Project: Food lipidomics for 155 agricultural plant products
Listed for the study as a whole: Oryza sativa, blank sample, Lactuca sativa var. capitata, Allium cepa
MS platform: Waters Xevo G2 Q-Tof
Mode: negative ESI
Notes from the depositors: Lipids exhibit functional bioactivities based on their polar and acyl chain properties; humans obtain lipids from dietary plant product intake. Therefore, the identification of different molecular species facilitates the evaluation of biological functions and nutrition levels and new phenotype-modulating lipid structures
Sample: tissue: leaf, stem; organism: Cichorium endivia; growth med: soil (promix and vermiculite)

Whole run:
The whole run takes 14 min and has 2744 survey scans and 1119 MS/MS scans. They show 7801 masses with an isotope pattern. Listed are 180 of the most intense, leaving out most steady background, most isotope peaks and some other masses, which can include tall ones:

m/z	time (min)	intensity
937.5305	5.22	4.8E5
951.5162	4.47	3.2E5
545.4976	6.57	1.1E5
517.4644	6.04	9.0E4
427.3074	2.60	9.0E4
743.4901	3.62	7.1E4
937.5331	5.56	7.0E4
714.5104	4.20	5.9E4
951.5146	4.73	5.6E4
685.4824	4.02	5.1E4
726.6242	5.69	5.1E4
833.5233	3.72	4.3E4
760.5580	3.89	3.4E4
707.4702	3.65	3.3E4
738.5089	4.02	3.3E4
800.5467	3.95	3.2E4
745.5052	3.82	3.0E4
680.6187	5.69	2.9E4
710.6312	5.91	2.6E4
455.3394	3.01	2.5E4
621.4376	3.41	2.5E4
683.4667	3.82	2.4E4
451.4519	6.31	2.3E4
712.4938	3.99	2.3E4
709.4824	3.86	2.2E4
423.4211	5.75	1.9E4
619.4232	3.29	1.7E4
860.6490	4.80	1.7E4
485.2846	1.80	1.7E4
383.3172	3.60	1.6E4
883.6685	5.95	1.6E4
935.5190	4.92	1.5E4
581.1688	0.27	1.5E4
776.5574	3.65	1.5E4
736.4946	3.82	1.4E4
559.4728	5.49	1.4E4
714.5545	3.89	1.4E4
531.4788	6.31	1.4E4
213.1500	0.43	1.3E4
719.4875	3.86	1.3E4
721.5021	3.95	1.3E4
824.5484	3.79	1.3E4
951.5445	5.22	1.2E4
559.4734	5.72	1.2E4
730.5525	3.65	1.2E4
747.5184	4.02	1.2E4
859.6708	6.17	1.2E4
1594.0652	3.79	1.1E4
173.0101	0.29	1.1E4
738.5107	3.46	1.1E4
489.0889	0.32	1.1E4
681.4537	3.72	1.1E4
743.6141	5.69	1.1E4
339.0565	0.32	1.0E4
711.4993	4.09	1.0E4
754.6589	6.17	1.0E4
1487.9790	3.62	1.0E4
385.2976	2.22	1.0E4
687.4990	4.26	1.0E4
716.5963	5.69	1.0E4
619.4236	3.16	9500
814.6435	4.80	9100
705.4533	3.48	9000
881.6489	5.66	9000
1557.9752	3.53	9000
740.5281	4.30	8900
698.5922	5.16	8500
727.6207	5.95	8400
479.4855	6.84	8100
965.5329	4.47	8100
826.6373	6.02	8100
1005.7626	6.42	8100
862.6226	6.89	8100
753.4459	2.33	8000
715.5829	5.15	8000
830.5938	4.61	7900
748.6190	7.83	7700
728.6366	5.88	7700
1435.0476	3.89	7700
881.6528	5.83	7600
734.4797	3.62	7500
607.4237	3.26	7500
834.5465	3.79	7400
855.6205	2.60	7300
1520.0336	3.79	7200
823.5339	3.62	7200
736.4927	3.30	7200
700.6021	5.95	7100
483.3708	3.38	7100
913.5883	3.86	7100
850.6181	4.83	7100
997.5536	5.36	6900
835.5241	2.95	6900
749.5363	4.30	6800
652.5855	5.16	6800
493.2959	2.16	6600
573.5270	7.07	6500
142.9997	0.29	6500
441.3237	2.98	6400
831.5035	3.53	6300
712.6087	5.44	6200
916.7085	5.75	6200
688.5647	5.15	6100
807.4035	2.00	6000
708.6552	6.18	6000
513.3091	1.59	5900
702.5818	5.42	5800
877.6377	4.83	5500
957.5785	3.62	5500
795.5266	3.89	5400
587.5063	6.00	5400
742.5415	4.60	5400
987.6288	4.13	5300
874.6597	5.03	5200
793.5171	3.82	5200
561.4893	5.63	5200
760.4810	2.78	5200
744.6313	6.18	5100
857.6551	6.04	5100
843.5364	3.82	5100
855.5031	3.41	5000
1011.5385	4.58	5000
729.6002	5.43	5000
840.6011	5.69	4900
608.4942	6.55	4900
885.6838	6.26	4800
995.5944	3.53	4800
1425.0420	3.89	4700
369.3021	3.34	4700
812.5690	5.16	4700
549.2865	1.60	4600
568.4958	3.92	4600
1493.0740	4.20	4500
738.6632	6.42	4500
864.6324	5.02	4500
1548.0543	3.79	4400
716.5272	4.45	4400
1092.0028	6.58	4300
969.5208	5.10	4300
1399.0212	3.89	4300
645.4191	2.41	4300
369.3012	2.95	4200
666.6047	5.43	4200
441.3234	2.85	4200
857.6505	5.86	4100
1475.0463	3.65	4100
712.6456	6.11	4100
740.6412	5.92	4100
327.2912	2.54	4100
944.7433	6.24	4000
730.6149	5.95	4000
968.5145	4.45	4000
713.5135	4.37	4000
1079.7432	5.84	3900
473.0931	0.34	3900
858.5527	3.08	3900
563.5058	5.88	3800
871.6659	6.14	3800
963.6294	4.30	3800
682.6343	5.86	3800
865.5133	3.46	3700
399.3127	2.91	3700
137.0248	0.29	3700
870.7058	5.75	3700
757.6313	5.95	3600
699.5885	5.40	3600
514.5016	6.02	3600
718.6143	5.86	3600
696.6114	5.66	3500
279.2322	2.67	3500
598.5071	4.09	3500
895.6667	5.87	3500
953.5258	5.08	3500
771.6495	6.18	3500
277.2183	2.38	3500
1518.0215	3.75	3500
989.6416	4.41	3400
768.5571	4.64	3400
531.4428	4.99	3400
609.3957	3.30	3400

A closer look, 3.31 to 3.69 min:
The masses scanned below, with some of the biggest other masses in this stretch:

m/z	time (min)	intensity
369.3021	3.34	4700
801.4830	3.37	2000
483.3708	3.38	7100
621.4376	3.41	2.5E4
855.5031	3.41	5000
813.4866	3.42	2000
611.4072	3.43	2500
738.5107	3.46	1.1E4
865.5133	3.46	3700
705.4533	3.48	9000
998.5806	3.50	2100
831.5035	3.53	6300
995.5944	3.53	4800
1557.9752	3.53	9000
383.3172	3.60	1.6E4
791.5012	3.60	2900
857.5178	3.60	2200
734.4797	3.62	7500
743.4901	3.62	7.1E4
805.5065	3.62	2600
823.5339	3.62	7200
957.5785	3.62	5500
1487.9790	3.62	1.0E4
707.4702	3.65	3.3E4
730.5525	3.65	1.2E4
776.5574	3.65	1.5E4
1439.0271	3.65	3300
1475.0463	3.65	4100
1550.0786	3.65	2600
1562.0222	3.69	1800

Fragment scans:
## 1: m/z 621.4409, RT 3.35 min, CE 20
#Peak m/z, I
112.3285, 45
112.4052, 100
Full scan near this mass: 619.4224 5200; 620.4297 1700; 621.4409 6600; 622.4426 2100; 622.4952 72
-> Tentative composition C36H61O8-. A better scan would help confirm this. Some main peaks are unassigned, so the spectrum may be mixed.

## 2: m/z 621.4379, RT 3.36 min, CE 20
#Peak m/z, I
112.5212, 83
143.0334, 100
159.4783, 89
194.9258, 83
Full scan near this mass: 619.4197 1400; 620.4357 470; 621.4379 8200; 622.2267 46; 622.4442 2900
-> Tentative composition C36H61O8-. A better scan would help confirm this. Some main peaks are unassigned, so the spectrum may be mixed.

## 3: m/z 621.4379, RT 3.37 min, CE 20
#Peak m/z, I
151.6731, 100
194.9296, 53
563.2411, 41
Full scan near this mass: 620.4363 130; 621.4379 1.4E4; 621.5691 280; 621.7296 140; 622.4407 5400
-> Tentative composition C36H61O8-. A better scan would help confirm this. Some main peaks are unassigned, so the spectrum may be mixed.

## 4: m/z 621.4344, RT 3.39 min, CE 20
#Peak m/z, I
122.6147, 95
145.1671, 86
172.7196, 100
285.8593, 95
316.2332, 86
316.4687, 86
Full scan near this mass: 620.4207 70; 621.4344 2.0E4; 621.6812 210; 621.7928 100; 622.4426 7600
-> Tentative composition C36H61O8-. A better scan would help confirm this. Some main peaks are unassigned, so the spectrum may be mixed.

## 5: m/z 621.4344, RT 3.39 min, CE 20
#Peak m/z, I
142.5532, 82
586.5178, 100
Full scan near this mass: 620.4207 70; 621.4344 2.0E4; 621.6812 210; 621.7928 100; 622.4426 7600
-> Tentative composition C36H61O8-. A better scan would help confirm this. Some main peaks are unassigned, so the spectrum may be mixed.

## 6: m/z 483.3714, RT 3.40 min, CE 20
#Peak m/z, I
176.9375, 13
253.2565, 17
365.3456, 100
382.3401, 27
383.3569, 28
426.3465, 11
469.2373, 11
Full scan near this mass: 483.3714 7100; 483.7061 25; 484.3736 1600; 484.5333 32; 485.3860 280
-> Tentative composition C28H51O6-. A better scan would help confirm this. Some main peaks are unassigned, so the spectrum may be mixed.

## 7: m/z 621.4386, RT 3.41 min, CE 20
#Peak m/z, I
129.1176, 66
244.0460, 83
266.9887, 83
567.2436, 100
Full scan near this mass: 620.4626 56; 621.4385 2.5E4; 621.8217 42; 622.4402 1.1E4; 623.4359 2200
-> Tentative composition C36H61O8-. A better scan would help confirm this. Some main peaks are unassigned, so the spectrum may be mixed.

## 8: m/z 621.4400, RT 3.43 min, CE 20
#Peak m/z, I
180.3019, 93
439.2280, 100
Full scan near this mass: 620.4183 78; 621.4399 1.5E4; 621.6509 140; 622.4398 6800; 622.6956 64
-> Tentative composition C36H61O8-. A better scan would help confirm this. Some main peaks are unassigned, so the spectrum may be mixed.

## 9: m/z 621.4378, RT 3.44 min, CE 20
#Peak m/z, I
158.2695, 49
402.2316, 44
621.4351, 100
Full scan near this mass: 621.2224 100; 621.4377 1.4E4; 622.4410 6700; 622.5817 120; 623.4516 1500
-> Tentative composition C36H61O8-. A better scan would help confirm this.

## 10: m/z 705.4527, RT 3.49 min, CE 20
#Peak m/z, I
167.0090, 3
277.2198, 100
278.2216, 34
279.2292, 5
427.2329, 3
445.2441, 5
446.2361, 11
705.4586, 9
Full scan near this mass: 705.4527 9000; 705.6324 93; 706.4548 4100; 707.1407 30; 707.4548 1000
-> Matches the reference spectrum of *OCC(COP(=O)(O)OC)O* with * = 2 chains, 36:6 in total: C40H67O8P, ion [M-H]-. Sum composition; the individual chains are not resolved.
Fragment ions: 705.4586 precursor; 277.2198 C18H29O2-

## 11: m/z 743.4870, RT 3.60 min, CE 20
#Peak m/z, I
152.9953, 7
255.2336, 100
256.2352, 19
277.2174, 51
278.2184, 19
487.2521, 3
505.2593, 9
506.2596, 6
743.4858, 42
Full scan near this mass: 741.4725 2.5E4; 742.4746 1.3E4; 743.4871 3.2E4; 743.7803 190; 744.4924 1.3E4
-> PG 16:0_18:3, C40H73O10P, [M-H]-; phosphatidylglycerol (or its isomer BMP) by its class-specific fragments.
Fragment ions: 743.4858 precursor; 505.2593 C24H42O9P-; 277.2174 C18H29O2-; 255.2336 C16H31O2-; 152.9953 C3H6O5P-

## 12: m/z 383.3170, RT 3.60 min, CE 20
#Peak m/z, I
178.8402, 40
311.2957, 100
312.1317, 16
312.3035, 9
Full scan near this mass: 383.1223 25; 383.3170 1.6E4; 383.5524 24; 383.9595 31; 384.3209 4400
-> Likely formula C23H44O4 ([M-H]-, ion C23H43O4-). Likely class: Fatty Acyls.
Fragment ions: 311.2957 C20H39O2- (C3H4O2 lost)

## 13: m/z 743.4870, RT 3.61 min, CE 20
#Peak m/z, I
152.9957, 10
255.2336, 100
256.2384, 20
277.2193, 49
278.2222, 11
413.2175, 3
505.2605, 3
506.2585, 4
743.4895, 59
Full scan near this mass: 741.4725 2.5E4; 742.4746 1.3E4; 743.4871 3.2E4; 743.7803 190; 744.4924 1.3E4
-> PG 16:0_18:3, C40H73O10P, [M-H]-; phosphatidylglycerol (or its isomer BMP) by its class-specific fragments.
Fragment ions: 743.4895 precursor; 277.2193 C18H29O2-; 255.2336 C16H31O2-; 152.9957 C3H6O5P-

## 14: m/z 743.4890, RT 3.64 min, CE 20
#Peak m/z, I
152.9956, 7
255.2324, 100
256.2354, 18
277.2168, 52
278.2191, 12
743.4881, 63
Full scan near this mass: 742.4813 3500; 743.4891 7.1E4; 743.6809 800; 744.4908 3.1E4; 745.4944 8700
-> The fragments point to phosphatidylglycerol (or its isomer BMP): PG 16:0_18:3, C40H73O10P, [M-H]-. Double-bond positions are not determined.
Fragment ions: 743.4881 precursor; 277.2168 C18H29O2-; 255.2324 C16H31O2-; 152.9956 C3H6O5P-

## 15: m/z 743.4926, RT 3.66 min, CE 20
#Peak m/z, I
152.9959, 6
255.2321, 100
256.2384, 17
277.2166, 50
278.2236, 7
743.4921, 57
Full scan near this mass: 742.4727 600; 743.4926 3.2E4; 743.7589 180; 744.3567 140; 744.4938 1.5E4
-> PG 16:0_18:3, C40H73O10P, [M-H]-; phosphatidylglycerol (or its isomer BMP) by its class-specific fragments.
Fragment ions: 743.4921 precursor; 277.2166 C18H29O2-; 255.2321 C16H31O2-; 152.9959 C3H6O5P-

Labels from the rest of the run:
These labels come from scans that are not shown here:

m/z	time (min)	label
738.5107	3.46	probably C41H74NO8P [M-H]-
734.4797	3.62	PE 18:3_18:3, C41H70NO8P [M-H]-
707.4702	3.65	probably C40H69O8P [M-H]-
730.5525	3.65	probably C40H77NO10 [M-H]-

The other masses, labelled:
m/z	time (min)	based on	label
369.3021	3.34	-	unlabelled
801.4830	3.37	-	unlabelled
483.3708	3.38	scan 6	tentatively C28H51O6- (the spectrum may be mixed)
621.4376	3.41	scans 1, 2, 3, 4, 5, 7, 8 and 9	tentatively C36H61O8- (the spectrum may be mixed)
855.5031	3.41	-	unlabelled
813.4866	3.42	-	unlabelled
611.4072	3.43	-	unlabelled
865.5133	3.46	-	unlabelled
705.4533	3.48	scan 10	probably C40H67O8P [M-H]-
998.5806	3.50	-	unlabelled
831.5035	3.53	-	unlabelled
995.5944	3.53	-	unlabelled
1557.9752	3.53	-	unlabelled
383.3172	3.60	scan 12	probably C23H44O4 [M-H]-
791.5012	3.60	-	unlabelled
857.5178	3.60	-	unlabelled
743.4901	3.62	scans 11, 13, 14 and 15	PG 16:0_18:3 or its isomer BMP, C40H73O10P [M-H]-
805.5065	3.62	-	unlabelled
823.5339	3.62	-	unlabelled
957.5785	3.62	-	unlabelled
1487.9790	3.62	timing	probably [2M-H]- of the molecule that gives 743.4901 (PG 16:0_18:3 or its isomer BMP)
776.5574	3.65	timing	probably [M+HCOO]- of the molecule that gives 730.5525 (C40H77NO10)
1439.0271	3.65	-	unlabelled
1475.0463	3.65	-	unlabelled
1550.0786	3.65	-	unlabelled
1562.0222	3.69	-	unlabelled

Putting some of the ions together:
- At 3.62 min, 2 masses probably come from one molecule, PG 16:0_18:3 or its isomer BMP (C40H73O10P): 743.4901 [M-H]- and 1487.9790 [2M-H]-.
- At 3.65 min, 2 masses probably come from one molecule, C40H77NO10: 730.5525 [M-H]- and 776.5574 [M+HCOO]-.